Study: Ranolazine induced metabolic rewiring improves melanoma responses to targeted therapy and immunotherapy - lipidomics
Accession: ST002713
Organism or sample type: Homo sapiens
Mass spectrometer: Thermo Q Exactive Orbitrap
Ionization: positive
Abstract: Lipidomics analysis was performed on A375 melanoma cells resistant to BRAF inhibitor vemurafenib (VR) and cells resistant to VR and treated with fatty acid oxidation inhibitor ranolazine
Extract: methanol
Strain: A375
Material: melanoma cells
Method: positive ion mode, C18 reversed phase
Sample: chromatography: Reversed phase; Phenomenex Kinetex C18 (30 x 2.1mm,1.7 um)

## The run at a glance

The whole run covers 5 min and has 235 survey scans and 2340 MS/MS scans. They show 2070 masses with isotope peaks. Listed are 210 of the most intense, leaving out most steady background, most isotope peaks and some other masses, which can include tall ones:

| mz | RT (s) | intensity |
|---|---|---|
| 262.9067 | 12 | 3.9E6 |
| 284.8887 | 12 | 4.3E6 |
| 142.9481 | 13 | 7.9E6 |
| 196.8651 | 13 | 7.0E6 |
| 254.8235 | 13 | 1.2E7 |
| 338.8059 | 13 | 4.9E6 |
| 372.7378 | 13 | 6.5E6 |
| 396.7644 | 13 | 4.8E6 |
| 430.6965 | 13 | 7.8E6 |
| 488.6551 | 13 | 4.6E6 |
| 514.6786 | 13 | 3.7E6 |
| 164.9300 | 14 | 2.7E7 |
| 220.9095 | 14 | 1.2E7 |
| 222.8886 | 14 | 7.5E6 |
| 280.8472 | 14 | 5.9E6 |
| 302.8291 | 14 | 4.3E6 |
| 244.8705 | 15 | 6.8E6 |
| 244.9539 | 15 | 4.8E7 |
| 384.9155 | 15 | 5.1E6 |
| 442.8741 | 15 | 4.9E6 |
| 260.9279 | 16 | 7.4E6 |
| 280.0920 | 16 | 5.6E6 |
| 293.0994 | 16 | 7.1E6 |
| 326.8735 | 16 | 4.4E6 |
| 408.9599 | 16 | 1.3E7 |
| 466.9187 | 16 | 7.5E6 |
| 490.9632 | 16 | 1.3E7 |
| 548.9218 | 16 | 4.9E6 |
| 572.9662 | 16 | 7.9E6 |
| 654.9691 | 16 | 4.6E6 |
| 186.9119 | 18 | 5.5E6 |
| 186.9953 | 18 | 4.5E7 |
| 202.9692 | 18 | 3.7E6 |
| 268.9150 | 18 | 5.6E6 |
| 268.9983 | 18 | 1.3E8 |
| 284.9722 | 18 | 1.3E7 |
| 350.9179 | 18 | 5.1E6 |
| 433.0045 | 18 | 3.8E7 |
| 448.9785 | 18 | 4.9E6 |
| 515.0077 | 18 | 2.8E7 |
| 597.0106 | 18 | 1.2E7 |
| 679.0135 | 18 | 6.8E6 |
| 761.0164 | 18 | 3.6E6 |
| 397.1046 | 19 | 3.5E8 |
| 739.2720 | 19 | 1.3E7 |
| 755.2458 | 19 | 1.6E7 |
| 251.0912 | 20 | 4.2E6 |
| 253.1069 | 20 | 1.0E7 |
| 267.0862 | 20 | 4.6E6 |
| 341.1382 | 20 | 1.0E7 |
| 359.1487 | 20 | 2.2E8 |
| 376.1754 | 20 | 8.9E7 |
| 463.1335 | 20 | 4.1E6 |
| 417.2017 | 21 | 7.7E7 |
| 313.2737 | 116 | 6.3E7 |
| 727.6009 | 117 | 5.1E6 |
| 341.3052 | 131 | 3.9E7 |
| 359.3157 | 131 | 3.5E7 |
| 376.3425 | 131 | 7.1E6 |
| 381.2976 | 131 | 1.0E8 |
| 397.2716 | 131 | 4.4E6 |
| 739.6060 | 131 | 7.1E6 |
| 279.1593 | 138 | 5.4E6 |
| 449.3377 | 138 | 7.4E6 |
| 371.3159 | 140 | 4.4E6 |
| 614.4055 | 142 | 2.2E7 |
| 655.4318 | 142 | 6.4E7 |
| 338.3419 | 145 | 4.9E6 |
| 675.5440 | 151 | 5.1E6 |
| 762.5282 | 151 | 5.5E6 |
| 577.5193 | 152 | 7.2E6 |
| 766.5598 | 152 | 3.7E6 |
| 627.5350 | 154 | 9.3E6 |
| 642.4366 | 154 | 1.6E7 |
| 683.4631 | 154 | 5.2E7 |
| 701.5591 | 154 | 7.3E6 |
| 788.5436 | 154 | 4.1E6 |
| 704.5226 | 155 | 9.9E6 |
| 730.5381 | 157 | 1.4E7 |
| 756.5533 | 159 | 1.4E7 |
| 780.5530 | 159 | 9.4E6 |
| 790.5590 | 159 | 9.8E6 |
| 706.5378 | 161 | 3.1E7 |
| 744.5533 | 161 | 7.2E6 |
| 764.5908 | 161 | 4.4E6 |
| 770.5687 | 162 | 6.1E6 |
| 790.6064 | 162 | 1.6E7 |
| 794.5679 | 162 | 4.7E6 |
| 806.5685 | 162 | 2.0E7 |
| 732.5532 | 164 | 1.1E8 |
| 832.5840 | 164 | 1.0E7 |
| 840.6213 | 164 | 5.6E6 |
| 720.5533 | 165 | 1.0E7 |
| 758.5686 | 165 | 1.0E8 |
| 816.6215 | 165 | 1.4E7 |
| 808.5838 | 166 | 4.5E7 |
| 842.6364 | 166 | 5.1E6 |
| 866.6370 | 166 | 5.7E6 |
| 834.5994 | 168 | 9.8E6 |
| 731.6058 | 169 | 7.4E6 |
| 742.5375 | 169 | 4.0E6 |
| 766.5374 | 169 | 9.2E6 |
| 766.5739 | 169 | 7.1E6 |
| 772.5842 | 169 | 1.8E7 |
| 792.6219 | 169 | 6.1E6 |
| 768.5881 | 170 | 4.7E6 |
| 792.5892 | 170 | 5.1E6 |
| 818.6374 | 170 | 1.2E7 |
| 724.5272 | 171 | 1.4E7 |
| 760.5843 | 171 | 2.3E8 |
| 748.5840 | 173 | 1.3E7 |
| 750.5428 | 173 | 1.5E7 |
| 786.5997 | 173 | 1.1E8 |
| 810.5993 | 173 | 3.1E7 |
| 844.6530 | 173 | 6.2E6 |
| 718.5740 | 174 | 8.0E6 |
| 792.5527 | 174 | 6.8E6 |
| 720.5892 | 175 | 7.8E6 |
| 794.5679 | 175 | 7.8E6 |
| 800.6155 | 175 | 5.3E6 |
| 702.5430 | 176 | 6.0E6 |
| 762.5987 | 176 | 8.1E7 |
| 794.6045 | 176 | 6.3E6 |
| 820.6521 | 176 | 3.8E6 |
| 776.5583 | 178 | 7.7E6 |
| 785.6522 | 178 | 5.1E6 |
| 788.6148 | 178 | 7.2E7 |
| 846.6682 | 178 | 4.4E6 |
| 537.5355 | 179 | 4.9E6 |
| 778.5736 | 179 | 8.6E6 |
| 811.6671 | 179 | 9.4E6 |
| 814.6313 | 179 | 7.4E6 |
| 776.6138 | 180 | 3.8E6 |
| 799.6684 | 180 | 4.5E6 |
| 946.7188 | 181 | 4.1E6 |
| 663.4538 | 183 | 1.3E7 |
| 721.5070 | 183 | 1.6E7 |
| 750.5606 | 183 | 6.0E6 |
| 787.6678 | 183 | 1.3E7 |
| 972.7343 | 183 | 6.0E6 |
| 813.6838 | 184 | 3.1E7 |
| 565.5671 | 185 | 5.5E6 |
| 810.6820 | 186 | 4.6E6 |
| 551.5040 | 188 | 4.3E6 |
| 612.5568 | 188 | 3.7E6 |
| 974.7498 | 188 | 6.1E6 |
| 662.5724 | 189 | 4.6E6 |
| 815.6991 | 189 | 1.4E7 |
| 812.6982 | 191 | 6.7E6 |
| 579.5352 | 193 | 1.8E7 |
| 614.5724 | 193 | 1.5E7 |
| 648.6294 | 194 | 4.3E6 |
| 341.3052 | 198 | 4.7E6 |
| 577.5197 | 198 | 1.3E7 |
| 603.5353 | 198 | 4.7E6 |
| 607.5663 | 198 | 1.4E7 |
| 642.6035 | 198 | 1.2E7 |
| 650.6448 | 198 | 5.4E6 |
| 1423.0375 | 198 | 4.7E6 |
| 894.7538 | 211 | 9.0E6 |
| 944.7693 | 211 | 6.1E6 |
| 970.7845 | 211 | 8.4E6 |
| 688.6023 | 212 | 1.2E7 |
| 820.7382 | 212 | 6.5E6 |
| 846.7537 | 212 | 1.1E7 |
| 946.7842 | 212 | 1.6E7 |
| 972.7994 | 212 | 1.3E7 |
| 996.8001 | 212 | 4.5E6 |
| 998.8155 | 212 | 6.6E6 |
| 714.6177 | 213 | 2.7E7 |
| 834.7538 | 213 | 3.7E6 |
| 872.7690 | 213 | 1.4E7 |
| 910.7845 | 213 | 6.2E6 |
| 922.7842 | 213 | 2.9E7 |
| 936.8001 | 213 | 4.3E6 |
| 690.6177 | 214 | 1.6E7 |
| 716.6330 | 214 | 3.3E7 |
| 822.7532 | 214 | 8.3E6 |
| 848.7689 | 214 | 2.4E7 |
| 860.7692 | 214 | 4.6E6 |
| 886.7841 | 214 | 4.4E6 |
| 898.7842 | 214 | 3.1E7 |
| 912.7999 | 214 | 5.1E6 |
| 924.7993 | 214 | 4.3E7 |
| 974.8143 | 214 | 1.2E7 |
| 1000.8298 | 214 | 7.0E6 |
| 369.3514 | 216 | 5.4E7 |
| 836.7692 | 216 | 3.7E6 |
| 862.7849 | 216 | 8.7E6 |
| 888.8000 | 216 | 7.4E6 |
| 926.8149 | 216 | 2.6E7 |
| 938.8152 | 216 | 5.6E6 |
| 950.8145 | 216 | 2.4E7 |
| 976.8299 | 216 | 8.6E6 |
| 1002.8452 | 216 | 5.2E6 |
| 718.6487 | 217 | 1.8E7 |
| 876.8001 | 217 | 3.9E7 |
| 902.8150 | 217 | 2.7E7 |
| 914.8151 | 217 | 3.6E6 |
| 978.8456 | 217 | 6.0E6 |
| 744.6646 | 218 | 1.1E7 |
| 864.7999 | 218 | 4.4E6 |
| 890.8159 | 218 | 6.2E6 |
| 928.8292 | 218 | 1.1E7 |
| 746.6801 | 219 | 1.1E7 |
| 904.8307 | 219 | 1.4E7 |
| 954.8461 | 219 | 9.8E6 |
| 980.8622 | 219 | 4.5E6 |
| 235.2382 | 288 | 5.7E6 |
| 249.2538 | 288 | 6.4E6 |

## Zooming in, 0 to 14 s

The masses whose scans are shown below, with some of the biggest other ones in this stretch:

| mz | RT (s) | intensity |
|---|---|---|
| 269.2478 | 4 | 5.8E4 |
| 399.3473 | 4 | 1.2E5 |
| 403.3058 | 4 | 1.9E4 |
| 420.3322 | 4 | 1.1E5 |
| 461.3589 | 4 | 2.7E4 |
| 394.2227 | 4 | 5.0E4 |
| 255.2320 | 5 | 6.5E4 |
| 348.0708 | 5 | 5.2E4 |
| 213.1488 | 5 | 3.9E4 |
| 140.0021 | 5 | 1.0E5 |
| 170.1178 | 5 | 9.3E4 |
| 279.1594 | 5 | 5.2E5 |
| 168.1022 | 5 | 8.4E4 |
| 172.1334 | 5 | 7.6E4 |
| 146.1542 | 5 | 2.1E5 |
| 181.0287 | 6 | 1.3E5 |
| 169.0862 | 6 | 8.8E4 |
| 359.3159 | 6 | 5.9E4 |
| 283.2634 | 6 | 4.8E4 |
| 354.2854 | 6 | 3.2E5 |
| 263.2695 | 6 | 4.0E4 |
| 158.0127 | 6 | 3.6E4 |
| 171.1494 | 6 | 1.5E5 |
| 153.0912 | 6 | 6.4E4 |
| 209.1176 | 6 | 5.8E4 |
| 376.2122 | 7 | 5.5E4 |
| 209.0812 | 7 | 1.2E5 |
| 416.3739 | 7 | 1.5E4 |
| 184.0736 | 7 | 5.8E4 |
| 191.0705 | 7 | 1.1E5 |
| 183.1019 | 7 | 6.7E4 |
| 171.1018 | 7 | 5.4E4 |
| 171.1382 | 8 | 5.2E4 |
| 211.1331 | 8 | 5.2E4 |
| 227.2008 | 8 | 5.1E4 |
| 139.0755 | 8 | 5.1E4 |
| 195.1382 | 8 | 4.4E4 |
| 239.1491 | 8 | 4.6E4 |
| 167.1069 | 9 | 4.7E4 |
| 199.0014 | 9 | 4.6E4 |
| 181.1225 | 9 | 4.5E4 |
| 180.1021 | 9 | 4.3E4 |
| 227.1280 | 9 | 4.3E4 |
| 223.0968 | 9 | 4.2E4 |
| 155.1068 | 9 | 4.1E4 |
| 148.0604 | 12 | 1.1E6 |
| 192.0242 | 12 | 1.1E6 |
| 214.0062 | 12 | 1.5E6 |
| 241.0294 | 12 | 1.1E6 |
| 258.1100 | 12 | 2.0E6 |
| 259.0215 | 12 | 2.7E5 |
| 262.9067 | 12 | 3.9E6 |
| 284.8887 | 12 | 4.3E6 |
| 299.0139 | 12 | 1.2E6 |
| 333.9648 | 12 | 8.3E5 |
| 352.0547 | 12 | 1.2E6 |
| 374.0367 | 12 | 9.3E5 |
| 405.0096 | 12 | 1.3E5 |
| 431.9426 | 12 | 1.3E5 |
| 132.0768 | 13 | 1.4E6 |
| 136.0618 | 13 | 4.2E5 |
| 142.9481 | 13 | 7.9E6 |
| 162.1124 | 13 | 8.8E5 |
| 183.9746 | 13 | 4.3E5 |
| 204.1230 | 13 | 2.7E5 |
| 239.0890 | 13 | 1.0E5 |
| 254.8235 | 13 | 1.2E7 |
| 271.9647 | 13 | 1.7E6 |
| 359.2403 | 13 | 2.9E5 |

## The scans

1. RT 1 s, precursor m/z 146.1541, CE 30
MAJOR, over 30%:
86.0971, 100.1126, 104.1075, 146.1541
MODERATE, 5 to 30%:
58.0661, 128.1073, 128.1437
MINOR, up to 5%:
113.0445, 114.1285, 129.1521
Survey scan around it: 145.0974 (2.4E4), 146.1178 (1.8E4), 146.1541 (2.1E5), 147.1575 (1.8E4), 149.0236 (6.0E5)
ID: C8H20NO+; most likely C8H19NO as [M+H]+. No structure assigned. Likely class: Organonitrogen compounds.
Candidates for C8H19NO [M+H]+, with the chance of each:
- 31% N-ethyl-N-propylpropan-1-amine oxide, CCC[N+]([O-])(CC)CCC
- 6% CCCC[N+](C)([O-])CCC (in silico)
- 63% other
Assigned peaks:
- m/z 58.0661 C3H8N+ loss of C5H12O
- m/z 86.0971 C5H12N+ loss of C3H8O
- m/z 100.1126 C6H14N+ loss of C2H6O
- m/z 104.1075 C5H14NO+ loss of C3H6
- m/z 114.1285 C7H16N+ loss of CH4O
- m/z 128.1437 C8H18N+ loss of H2O
- m/z 146.1541 C8H20NO+ (precursor)

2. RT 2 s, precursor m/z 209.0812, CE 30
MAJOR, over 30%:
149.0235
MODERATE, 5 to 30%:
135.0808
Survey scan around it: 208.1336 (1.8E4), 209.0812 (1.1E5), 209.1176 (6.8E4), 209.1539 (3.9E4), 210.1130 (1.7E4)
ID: The ion is C11H13O4+.
Assigned peaks:
- m/z 135.0808 C9H11O+ loss of C2H2O3
- m/z 149.0235 C8H5O3+ loss of C3H8O

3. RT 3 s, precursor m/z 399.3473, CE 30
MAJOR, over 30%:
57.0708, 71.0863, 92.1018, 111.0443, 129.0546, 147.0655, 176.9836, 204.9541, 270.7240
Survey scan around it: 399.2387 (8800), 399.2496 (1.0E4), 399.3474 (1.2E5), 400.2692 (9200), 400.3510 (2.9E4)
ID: The ion is C24H47O4+. Likely class: Fatty Acyls.
Candidates for C24H46O4 [M+H]+, with the chance of each:
- 6% bis(7-methyloctyl) hexanedioate, CC(C)CCCCCCOC(=O)CCCCC(=O)OCCCCCCC(C)C
- 3% 6-(2-heptylundecoxy)-6-oxohexanoic acid, CCCCCCCCCC(CCCCCCC)COC(=O)CCCCC(=O)O
- 3% bis(2-ethylheptyl) hexanedioate, CCCCCC(CC)COC(=O)CCCCC(=O)OCC(CC)CCCCC (in silico)
- 88% other
Assigned peaks:
- m/z 57.0708 C4H9+
- m/z 71.0863 C5H11+
- m/z 111.0443 C6H7O2+
- m/z 129.0546 C6H9O3+
- m/z 147.0655 C6H11O4+

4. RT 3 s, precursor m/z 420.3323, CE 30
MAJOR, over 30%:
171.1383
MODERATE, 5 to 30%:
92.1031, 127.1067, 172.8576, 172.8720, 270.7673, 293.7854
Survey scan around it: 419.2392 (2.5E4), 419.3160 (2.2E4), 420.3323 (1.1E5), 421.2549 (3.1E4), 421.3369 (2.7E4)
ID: Tentatively Triethylene glycol bis(2-ethylhexanoate), CCCCC(CC)C(=O)OCCOCCOCCOC(=O)C(CC)CCCC or a related isomer (C22H42O6, [M+NH4]+).
Candidates for C22H42O6 [M+NH4]+, with the chance of each:
- 20% Triethylene glycol bis(2-ethylhexanoate), CCCCC(CC)C(=O)OCCOCCOCCOC(=O)C(CC)CCCC
- 80% other
Assigned peaks:
- m/z 171.1383 C10H19O2+

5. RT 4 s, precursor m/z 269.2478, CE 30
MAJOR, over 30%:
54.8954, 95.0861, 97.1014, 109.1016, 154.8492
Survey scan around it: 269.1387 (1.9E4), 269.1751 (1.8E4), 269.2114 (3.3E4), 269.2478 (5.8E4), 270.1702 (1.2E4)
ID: The ion is C17H33O2+.
Candidates for C17H32O2 [M+H]+, with the chance of each:
- 26% 4-[3-(4-hydroxycyclohexyl)pentan-3-yl]cyclohexan-1-ol, CCC(CC)(C1CCC(O)CC1)C1CCC(O)CC1
- 10% 2,4-Heptadecanedione, CCCCCCCCCCCCCC(=O)CC(C)=O
- 7% CC(C)CC(C)C1CCC(C)C1CCC(C)OC=O
- 3% CC1(O)CCC(C(C)(C)C2CCC(C)(O)CC2)CC1
- 54% other
Assigned peaks:
- m/z 95.0861 C7H11+
- m/z 97.1014 C7H13+
- m/z 109.1016 C8H13+

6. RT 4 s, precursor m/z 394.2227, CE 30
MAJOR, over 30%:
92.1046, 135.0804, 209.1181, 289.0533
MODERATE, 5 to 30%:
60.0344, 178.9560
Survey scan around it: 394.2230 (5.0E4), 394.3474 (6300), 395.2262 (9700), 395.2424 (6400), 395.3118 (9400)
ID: Tentatively Bisphenol A bis(2,3-dihydroxypropyl) ether, CC(C)(c1ccc(OCC(O)CO)cc1)c1ccc(OCC(O)CO)cc1 (C21H28O6, [M+NH4]+). Likely class: Benzene and substituted derivatives. This scan alone may not settle the call.
Candidates for C21H28O6 [M+NH4]+, with the chance of each:
- 64% Bisphenol A bis(2,3-dihydroxypropyl) ether, CC(C)(c1ccc(OCC(O)CO)cc1)c1ccc(OCC(O)CO)cc1
- 36% other
Assigned peaks:
- m/z 135.0804 C9H11O+
- m/z 209.1181 C12H17O3+

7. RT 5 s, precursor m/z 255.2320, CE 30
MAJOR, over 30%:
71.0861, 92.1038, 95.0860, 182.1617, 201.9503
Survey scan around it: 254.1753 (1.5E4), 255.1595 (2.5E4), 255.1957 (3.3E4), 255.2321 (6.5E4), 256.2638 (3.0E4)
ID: Tentative composition C16H31O2+. Much of the strong signal is not assigned to this ion. The spectrum may be mixed.

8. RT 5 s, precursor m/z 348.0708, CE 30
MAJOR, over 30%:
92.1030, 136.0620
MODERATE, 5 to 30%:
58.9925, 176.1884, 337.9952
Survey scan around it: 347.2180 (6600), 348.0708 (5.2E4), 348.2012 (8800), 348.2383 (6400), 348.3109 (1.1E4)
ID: Tentative composition C10H15N5O7P+.
Candidates for C10H14N5O7P [M+H]+, with the chance of each:
- 28% 2'-Adenylic acid, Nc1ncnc2c1ncn2C1OC(CO)C(O)C1OP(=O)(O)O
- 72% other

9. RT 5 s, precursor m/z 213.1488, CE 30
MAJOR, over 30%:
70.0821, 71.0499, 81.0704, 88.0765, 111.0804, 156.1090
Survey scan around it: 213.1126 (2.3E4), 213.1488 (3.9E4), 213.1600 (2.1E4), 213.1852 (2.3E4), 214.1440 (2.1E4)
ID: Tentative composition C12H21O3+. This scan alone may not settle the call. The spectrum may be mixed.

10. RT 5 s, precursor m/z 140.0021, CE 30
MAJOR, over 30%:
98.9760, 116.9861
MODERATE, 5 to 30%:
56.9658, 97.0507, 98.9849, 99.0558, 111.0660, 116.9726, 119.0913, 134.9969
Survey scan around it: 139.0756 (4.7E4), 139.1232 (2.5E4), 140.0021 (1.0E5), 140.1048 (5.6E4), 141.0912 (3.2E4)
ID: Likely inorganic or metal-containing ion. This scan alone may not settle the call. The spectrum may be mixed.

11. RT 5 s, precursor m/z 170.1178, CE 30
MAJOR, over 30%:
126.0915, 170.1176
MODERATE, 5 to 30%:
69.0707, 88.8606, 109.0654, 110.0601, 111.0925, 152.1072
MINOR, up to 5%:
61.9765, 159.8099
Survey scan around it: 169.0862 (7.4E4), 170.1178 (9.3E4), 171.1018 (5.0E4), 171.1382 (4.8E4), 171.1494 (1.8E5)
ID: The ion is C9H16NO2+.
Assigned peaks:
- m/z 69.0707 C5H9+
- m/z 109.0654 C7H9O+ loss of C2H7NO
- m/z 110.0601 C6H8NO+ loss of C3H8O
- m/z 126.0915 C7H12NO+ loss of C2H4O
- m/z 152.1072 C9H14NO+ loss of H2O
- m/z 170.1176 C9H16NO2+ (precursor)

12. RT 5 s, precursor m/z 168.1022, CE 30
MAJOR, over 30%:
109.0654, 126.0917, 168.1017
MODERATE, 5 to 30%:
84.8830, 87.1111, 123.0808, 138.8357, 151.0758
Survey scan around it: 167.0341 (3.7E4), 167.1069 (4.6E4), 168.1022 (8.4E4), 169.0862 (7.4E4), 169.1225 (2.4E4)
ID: C9H14NO2+; most likely C9H13NO2 as [M+H]+. No structure assigned.
Candidates, with the chance of each:
- 48% Azaspirodecanedione, O=C1CC2(CCCC2)CC(=O)N1 as [M+H]+
- 12% p-Tolyl acetate, CC(=O)Oc1ccc(C)cc1 as [M+NH4]+
- 4% o-Tolyl acetate, CC(=O)Oc1ccccc1C as [M+NH4]+
- 36% other
Assigned peaks:
- m/z 109.0654 C7H9O+ loss of C2H5NO
- m/z 123.0808 C8H11O+ loss of CH3NO
- m/z 126.0917 C7H12NO+ loss of C2H2O
- m/z 151.0758 C9H11O2+ loss of NH3
- m/z 168.1017 C9H14NO2+ (precursor)

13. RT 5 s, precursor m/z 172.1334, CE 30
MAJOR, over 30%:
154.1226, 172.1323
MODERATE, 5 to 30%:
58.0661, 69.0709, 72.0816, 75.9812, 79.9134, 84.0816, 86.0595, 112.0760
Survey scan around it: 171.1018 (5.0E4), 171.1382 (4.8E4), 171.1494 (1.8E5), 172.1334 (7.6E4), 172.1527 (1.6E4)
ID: Mass differences fit H2O to 154.1226. Candidate ion formulas, none certain: C9H18NO2+, score 0.90. The first would be C9H17NO2 as [M+H]+. Assuming C9H18NO2+: fragment formulas: 154.1226 C9H16NO+, 112.0760 C6H10NO+, 84.0816 C5H10N+, 72.0816 C4H10N+, 69.0709 C5H9+, 58.0661 C3H8N+. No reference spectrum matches.

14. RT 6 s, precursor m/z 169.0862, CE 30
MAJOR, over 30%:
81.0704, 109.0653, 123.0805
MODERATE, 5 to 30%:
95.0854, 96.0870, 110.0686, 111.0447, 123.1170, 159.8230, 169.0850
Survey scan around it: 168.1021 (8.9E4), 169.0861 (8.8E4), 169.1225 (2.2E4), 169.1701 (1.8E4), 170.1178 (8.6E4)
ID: C9H13O3+; most likely C9H12O3 as [M+H]+. No structure assigned.
Candidates for C9H12O3 [M+H]+, with the chance of each:
- 40% 3-methyl-2-(3-oxobutyl)-2H-furan-5-one, CC(=O)CCC1OC(=O)C=C1C
- 10% 3,5-dimethyl-5-(2-oxopropyl)furan-2-one, CC(=O)CC1(C)C=C(C)C(=O)O1
- 5% CC(=O)CCC1=C(C)COC1=O (in silico)
- 45% other
Assigned peaks:
- m/z 81.0704 C6H9+ loss of C3H4O3
- m/z 95.0854 C7H11+ loss of C2H2O3
- m/z 109.0653 C7H9O+ loss of C2H4O2
- m/z 111.0447 C6H7O2+ loss of C3H6O
- m/z 123.0805 C8H11O+ loss of CH2O2
- m/z 169.0850 C9H13O3+ (precursor)

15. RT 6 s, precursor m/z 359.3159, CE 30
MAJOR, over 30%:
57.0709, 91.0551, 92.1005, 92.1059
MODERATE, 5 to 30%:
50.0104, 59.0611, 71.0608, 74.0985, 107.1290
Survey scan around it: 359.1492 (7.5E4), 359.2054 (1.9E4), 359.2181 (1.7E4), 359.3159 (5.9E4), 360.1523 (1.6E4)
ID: Tentative composition C21H43O4+. This scan alone may not settle the call. Much of the strong signal is not assigned to this ion. The spectrum may be mixed.

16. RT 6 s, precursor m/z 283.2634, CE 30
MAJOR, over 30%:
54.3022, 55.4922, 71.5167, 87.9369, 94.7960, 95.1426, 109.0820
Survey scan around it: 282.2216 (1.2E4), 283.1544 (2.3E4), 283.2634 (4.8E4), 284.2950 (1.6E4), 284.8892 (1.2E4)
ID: The ion is C18H35O2+. This scan alone may not settle the call. Much of the strong signal is not assigned to this ion. The spectrum may be mixed.

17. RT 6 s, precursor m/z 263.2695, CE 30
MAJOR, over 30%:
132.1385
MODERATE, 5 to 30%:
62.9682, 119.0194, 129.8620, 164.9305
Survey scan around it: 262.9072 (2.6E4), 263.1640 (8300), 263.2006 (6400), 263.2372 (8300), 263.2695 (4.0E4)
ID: Tentative composition C14H35N2O2+. This scan alone may not settle the call. The spectrum may be mixed.
Assigned peaks:
- m/z 132.1385 C7H18NO+

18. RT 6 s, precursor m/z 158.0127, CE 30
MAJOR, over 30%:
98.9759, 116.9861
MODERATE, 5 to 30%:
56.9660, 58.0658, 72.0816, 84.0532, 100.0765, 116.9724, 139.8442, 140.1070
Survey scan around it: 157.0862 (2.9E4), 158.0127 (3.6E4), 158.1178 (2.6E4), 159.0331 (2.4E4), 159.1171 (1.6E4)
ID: Likely calcium adduct ion: CaC4H8NO3+. This scan alone may not settle the call. The spectrum may be mixed.

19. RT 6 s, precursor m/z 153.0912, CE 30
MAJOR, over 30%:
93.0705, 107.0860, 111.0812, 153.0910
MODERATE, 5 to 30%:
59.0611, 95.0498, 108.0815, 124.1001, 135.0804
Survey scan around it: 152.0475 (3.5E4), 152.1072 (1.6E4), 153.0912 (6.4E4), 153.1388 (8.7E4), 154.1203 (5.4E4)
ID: The ion is C9H13O2+.
Assigned peaks:
- m/z 93.0705 C7H9+ loss of C2H4O2
- m/z 95.0498 C6H7O+ loss of C3H6O
- m/z 107.0860 C8H11+ loss of CH2O2
- m/z 111.0812 C7H11O+ loss of C2H2O
- m/z 135.0804 C9H11O+ loss of H2O
- m/z 153.0910 C9H13O2+ (precursor)

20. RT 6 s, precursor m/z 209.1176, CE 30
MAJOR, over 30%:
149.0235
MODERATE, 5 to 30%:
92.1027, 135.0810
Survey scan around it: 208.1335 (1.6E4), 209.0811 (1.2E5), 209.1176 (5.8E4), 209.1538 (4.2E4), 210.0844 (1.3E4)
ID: The ion is C12H17O3+. May be an in-source fragment. Much of the strong signal is not assigned to this ion. The spectrum may be mixed.

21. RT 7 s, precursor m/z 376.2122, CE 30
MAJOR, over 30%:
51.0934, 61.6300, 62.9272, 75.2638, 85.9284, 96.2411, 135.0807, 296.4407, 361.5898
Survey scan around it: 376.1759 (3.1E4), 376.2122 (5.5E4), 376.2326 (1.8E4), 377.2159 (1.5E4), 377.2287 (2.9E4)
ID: The ion is C21H30NO5+. This scan alone may not settle the call. Much of the strong signal is not assigned to this ion. The spectrum may be mixed.

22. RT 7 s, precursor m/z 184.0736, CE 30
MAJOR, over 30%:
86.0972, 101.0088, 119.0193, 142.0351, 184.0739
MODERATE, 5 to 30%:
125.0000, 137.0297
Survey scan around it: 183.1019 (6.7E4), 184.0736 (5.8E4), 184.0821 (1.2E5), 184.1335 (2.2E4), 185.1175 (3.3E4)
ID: The ion is C5H15NO4P+. This scan alone may not settle the call. Much of the strong signal is not assigned to this ion. The spectrum may be mixed.

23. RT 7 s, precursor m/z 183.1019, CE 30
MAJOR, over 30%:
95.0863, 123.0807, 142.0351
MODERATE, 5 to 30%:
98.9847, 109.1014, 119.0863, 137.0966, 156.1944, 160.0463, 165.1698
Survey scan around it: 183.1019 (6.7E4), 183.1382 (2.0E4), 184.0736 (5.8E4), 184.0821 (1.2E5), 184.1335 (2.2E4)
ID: The ion is C10H15O3+.
Assigned peaks:
- m/z 95.0863 C7H11+ loss of C3H4O3
- m/z 109.1014 C8H13+ loss of C2H2O3
- m/z 119.0863 C9H11+ loss of CH2O2 + H2O
- m/z 123.0807 C8H11O+ loss of C2H4O2
- m/z 137.0966 C9H13O+ loss of CH2O2

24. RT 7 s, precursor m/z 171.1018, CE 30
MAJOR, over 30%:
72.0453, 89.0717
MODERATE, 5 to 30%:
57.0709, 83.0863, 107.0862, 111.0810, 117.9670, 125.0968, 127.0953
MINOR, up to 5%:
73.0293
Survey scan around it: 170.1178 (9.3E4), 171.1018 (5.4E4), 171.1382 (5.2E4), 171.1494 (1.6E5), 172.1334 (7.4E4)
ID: The ion is C9H15O3+. This scan alone may not settle the call. The spectrum may be mixed.

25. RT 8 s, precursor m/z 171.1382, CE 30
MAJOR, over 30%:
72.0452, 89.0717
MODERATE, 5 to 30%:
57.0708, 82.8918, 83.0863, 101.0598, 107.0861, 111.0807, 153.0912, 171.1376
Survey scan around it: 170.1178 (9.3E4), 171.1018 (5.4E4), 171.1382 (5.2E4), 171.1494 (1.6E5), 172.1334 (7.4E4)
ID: C10H19O2+; most likely C10H18O2 as [M+H]+. No structure assigned. The spectrum may be mixed.

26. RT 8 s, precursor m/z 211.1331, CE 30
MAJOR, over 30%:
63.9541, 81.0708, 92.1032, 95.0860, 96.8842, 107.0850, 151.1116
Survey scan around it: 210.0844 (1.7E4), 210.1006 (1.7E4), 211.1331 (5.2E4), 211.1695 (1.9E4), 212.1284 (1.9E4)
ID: Tentative composition C12H19O3+. The spectrum may be mixed.
Candidates for C12H18O3 [M+H]+, with the chance of each:
- 14% [(2E,6E)-3,7-dimethyl-8-oxoocta-2,6-dienyl] acetate, CC(=O)OCC=C(C)CCC=C(C)C=O
- 8% (1,7,7-trimethyl-5-oxo-2-bicyclo[2.2.1]heptanyl) acetate, CC(=O)OC1CC2C(=O)CC1(C)C2(C)C
- 4% methyl 1,3-dimethyl-5-oxobicyclo[2.2.2]octane-2-carboxylate, COC(=O)C1C(C)C2CCC1(C)CC2=O
- 74% other
Assigned peaks:
- m/z 81.0708 C6H9+
- m/z 95.0860 C7H11+
- m/z 151.1116 C10H15O+ loss of C2H4O2

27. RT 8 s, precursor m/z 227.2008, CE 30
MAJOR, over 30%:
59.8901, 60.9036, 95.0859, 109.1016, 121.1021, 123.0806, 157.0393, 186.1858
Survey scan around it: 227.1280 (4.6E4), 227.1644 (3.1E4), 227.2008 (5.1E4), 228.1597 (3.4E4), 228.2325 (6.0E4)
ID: Tentative composition C14H27O2+. The spectrum may be mixed.
Candidates for C14H26O2 [M+H]+, with the chance of each:
- 27% 7E-Dodecenyl acetate, CCCCC=CCCCCCCOC(C)=O
- 23% 8E-Dodecenyl acetate, CCCC=CCCCCCCCOC(C)=O
- 4% 1-(2,2-dimethyloxan-4-yl)heptan-1-one, CCCCCCC(=O)C1CCOC(C)(C)C1
- 3% CC(C)C12CCC(C)(CC1)C(CO)C2CO
- 43% other
Assigned peaks:
- m/z 95.0859 C7H11+
- m/z 109.1016 C8H13+
- m/z 121.1021 C9H13+
- m/z 123.0806 C8H11O+

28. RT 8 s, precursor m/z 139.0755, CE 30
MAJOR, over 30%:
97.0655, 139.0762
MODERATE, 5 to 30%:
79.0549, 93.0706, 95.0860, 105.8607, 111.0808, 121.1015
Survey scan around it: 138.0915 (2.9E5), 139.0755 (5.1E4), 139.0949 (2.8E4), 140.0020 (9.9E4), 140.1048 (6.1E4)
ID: The ion is C8H11O2+.
Candidates for C8H10O2 [M+H]+, with the chance of each:
- 5% 2-Acetyl-3,5-dimethylfuran, CC(=O)c1oc(C)cc1C
- 5% 3-Acetyl-2,5-dimethylfuran, CC(=O)c1cc(C)oc1C
- 4% 1-(4,5-dimethylfuran-2-yl)ethanone, CC(=O)c1cc(C)c(C)o1
- 3% [(E)-hex-2-en-4-ynyl] acetate, CC#CC=CCOC(C)=O
- 83% other
Assigned peaks:
- m/z 79.0549 C6H7+ loss of C2H4O2
- m/z 93.0706 C7H9+ loss of CH2O2
- m/z 95.0860 C7H11+ loss of CO2
- m/z 97.0655 C6H9O+ loss of C2H2O
- m/z 111.0808 C7H11O+ loss of CO
- m/z 139.0762 C8H11O2+ (precursor)

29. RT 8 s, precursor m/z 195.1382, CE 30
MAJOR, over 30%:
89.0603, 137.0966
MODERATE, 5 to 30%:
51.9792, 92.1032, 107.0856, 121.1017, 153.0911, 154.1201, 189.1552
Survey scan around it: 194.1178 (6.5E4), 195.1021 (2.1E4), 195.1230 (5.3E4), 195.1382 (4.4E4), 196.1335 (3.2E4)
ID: C12H19O2+; most likely C12H18O2 as [M+H]+. No structure assigned.
Assigned peaks:
- m/z 107.0856 C8H11+ loss of C4H8O2
- m/z 121.1017 C9H13+ loss of C3H6O2
- m/z 137.0966 C9H13O+ loss of C3H6O
- m/z 153.0911 C9H13O2+ loss of C3H6

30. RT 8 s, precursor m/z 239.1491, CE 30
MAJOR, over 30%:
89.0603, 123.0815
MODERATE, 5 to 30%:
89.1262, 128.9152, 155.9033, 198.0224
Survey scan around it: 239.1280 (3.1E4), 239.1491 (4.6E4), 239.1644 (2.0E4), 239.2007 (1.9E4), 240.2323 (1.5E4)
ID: Tentatively pentaethylene glycol, OCCOCCOCCOCCOCCO (C10H22O6, [M+H]+). The spectrum may be mixed.
Candidates for C10H22O6 [M+H]+, with the chance of each:
- 57% pentaethylene glycol, OCCOCCOCCOCCOCCO
- 43% other
Assigned peaks:
- m/z 89.0603 C4H9O2+
- m/z 123.0815 C8H11O+

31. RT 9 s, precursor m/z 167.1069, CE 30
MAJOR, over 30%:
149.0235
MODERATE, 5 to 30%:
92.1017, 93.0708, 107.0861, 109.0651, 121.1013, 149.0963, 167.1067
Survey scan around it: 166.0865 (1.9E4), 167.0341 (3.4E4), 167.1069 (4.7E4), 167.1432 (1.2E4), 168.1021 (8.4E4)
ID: The ion is C10H15O2+. Much of the strong signal is not assigned to this ion. The spectrum may be mixed.

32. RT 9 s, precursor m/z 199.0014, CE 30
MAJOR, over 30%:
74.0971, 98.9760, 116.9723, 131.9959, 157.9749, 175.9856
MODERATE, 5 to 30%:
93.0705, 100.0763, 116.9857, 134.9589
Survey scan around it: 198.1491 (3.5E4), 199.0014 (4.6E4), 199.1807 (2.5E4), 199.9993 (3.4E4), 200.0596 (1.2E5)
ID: Likely inorganic or metal-containing ion. The spectrum may be mixed.

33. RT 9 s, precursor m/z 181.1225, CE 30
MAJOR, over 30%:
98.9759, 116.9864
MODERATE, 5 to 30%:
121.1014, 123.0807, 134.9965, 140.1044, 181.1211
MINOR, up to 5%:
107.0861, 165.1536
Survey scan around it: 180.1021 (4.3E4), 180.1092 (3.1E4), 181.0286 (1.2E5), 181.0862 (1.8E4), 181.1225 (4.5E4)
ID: The ion is C11H17O2+. Another ion of the same compound would help confirm this. Much of the strong signal is not assigned to this ion. The spectrum may be mixed.

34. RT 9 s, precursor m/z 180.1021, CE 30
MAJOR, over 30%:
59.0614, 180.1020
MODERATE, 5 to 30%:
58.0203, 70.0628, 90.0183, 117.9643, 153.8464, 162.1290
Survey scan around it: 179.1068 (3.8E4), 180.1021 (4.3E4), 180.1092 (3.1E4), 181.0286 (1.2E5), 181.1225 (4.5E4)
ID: Tentative composition C10H14NO2+. Much of the strong signal is not assigned to this ion. The spectrum may be mixed.

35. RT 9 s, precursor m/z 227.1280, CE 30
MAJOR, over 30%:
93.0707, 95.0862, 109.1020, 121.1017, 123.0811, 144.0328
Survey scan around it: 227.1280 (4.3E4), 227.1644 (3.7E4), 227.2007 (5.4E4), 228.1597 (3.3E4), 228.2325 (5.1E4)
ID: C12H19O4+; most likely C12H18O4 as [M+H]+. No structure assigned. The spectrum may be mixed.
Assigned peaks:
- m/z 93.0707 C7H9+
- m/z 95.0862 C7H11+
- m/z 109.1020 C8H13+
- m/z 121.1017 C9H13+
- m/z 123.0811 C8H11O+

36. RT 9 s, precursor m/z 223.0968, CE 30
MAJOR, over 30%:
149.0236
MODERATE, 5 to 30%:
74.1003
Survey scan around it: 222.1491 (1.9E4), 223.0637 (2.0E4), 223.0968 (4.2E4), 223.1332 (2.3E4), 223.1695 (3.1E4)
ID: C12H15O4+; most likely C12H14O4 as [M+H]+. No structure assigned. This scan alone may not settle the call. The spectrum may be mixed.
Candidates for C12H14O4 [M+H]+, with the chance of each:
- 39% Diethyl phthalate, CCOC(=O)c1ccccc1C(=O)OCC
- 20% Monobutyl phthalate, CCCCOC(=O)c1ccccc1C(=O)O
- 41% other
Assigned peaks:
- m/z 149.0236 C8H5O3+ loss of C4H10O

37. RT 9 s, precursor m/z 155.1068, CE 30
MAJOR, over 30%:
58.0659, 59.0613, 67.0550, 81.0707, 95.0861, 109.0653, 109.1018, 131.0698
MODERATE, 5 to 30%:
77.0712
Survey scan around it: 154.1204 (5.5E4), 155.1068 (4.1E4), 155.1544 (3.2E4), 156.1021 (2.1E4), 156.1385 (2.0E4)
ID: C9H15O2+; most likely C9H14O2 as [M+H]+. No structure assigned.
Assigned peaks:
- m/z 67.0550 C5H7+ loss of C4H8O2
- m/z 81.0707 C6H9+ loss of C3H6O2
- m/z 95.0861 C7H11+ loss of C2H4O2
- m/z 109.0653 C7H9O+ loss of C2H6O
- m/z 109.1018 C8H13+ loss of CH2O2

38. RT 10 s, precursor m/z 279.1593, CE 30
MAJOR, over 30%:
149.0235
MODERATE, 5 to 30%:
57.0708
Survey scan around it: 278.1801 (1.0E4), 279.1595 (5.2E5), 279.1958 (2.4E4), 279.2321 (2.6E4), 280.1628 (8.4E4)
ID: Tentatively Dibutyl phthalate, CCCCOC(=O)c1ccccc1C(=O)OCCCC or a related isomer (C16H22O4, [M+H]+). Likely class: Benzene and substituted derivatives.
Assigned peaks:
- m/z 57.0708 C4H9+
- m/z 149.0235 C8H5O3+

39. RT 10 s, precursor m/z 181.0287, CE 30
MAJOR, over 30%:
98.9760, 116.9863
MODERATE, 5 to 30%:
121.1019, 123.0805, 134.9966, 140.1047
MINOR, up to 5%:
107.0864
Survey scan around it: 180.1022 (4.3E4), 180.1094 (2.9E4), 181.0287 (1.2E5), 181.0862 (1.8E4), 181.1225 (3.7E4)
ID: Likely inorganic or metal-containing ion.

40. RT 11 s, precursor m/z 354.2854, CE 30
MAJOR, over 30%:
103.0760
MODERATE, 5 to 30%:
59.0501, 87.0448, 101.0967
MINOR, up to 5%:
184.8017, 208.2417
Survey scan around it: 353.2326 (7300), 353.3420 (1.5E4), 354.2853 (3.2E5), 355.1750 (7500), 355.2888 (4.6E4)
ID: C17H40NO6+; most likely C17H36O6 as [M+NH4]+. No structure assigned. Likely class: Organooxygen compounds.
Candidates for C17H36O6 [M+NH4]+, with the chance of each:
- 33% CCCCOCCOCCOCOCCOCCOCCCC
- 67% other
Assigned peaks:
- m/z 59.0501 C3H7O+
- m/z 87.0448 C4H7O2+
- m/z 101.0967 C6H13O+
- m/z 103.0760 C5H11O2+

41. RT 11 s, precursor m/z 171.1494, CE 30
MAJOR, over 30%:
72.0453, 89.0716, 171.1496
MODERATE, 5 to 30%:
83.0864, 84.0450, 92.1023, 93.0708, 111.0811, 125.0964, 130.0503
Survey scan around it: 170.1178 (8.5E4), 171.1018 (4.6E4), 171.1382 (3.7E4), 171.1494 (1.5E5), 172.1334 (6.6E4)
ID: C9H19N2O+; most likely C9H18N2O as [M+H]+. No structure assigned.
Candidates for C9H18N2O [M+H]+, with the chance of each:
- 14% 3-Cyclohexyl-1,1-dimethylurea, CN(C)C(=O)NC1CCCCC1
- 86% other
Assigned peaks:
- m/z 72.0453 C3H6NO+ loss of C6H13N
- m/z 83.0864 C6H11+ loss of C3H8N2O
- m/z 84.0450 C4H6NO+ loss of C5H13N
- m/z 89.0716 C3H9N2O+ loss of C6H10
- m/z 93.0708 C7H9+
- m/z 111.0811 C7H11O+ loss of C2H8N2
- m/z 125.0964 C8H13O+ loss of CH6N2
- m/z 171.1496 C9H19N2O+ (precursor)

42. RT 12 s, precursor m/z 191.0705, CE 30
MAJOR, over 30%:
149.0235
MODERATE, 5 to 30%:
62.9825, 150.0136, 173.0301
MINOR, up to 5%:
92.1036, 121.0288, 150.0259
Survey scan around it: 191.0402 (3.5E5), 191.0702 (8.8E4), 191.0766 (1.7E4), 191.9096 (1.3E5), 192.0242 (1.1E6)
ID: Tentative composition C11H11O3+. The spectrum may be mixed.
Candidates for C11H12O4 [M+H-H2O]+, with the chance of each:
- 12% 2-propoxycarbonylbenzoic acid, CCCOC(=O)c1ccccc1C(=O)O
- 88% other
Assigned peaks:
- m/z 121.0288 C7H5O2+ loss of C4H6O
- m/z 149.0235 C8H5O3+ loss of C3H6

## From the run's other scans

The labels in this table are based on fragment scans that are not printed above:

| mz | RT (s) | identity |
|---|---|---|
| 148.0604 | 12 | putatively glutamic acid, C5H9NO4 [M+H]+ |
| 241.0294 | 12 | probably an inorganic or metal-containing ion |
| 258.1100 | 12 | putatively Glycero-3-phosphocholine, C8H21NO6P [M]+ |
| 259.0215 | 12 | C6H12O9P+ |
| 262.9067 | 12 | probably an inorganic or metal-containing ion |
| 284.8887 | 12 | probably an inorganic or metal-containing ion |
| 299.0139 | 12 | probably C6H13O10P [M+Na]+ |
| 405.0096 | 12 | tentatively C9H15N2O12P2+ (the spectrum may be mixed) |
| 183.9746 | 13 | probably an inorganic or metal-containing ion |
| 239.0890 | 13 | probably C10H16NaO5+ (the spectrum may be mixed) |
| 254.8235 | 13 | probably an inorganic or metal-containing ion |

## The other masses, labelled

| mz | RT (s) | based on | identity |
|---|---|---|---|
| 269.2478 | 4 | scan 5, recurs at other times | C17H33O2+ (perhaps background, or a peak's tail) |
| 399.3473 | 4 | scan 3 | C24H47O4+ |
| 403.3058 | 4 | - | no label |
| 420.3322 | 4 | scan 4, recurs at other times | tentatively Triethylene glycol bis(2-ethylhexanoate) or an isomer, C22H42O6 [M+NH4]+, usually a lab contaminant (perhaps background, or a peak's tail) |
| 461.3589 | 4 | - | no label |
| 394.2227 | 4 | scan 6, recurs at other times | tentatively Bisphenol A bis(2,3-dihydroxypropyl) ether, C21H28O6 [M+NH4]+, usually a lab contaminant (perhaps background, or a peak's tail) |
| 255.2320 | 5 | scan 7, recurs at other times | tentatively C16H31O2+ (the spectrum may be mixed) (perhaps background, or a peak's tail) |
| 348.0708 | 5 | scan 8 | tentatively C10H15N5O7P+ |
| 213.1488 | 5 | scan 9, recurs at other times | tentatively C12H21O3+ (the spectrum may be mixed) (perhaps background, or a peak's tail) |
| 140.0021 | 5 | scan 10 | probably an inorganic or metal-containing ion |
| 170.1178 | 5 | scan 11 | C9H16NO2+ |
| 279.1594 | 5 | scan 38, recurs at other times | tentatively Dibutyl phthalate or an isomer, C16H22O4 [M+H]+, usually a lab contaminant (perhaps background, or a peak's tail) |
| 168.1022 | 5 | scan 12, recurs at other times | probably C9H13NO2 [M+H]+ (perhaps background, or a peak's tail) |
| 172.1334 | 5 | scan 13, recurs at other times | no label (perhaps background, or a peak's tail) |
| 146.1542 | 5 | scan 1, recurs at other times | probably C8H19NO [M+H]+ (perhaps background, or a peak's tail) |
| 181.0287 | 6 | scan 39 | probably an inorganic or metal-containing ion |
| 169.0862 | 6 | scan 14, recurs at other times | probably C9H12O3 [M+H]+ (perhaps background, or a peak's tail) |
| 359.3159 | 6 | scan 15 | tentatively C21H43O4+ (the spectrum may be mixed) |
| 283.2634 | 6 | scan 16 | probably C18H35O2+ (the spectrum may be mixed) |
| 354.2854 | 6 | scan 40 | probably C17H36O6 [M+NH4]+ |
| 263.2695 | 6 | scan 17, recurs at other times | tentatively C14H35N2O2+ (the spectrum may be mixed) (perhaps background, or a peak's tail) |
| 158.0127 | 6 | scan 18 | probably a calcium adduct ion |
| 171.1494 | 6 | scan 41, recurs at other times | probably C9H18N2O [M+H]+ (perhaps background, or a peak's tail) |
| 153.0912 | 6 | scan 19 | C9H13O2+ |
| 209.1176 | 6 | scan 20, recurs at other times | probably C12H17O3+ (the spectrum may be mixed) (perhaps background, or a peak's tail) |
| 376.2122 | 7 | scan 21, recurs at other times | probably C21H30NO5+ (the spectrum may be mixed) (perhaps background, or a peak's tail) |
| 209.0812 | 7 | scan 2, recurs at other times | C11H13O4+ (perhaps background, or a peak's tail) |
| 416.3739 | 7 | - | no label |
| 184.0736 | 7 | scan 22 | probably C5H15NO4P+ (the spectrum may be mixed) |
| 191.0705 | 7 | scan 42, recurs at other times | tentatively C11H11O3+ (the spectrum may be mixed) (perhaps background, or a peak's tail) |
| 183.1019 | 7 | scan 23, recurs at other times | C10H15O3+ (perhaps background, or a peak's tail) |
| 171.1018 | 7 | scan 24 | probably C9H15O3+ (the spectrum may be mixed) |
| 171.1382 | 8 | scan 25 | probably C10H18O2 [M+H]+ (the spectrum may be mixed) |
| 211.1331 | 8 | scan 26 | tentatively C12H19O3+ (the spectrum may be mixed) |
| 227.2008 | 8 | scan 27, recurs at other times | tentatively C14H27O2+ (the spectrum may be mixed) (perhaps background, or a peak's tail) |
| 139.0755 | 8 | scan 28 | C8H11O2+ |
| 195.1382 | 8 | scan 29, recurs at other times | probably C12H18O2 [M+H]+ (perhaps background, or a peak's tail) |
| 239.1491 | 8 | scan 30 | tentatively pentaethylene glycol, C10H22O6 [M+H]+ (the spectrum may be mixed), usually a lab contaminant |
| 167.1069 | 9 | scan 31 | probably C10H15O2+ (the spectrum may be mixed) |
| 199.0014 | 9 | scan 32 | probably an inorganic or metal-containing ion |
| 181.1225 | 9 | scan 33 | probably C11H17O2+ (the spectrum may be mixed) |
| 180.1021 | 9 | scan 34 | tentatively C10H14NO2+ (the spectrum may be mixed) |
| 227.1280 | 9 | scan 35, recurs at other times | probably C12H18O4 [M+H]+ (the spectrum may be mixed) (perhaps background, or a peak's tail) |
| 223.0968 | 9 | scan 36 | probably C12H14O4 [M+H]+ (the spectrum may be mixed) |
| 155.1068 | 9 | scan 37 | probably C9H14O2 [M+H]+ |
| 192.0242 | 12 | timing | probably [M+2Na-H]+ of the molecule that gives 148.0604 (putatively glutamic acid) |
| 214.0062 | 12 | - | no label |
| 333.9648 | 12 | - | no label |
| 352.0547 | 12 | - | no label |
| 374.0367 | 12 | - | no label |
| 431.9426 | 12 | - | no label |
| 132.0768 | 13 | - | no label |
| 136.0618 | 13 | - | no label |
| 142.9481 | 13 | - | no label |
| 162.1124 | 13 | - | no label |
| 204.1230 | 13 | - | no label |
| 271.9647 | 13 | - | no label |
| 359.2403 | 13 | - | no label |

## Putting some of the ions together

- At 12 s, 2 masses probably come from one molecule, putatively glutamic acid (C5H9NO4): 148.0604 [M+H]+ and 192.0242 [M+2Na-H]+.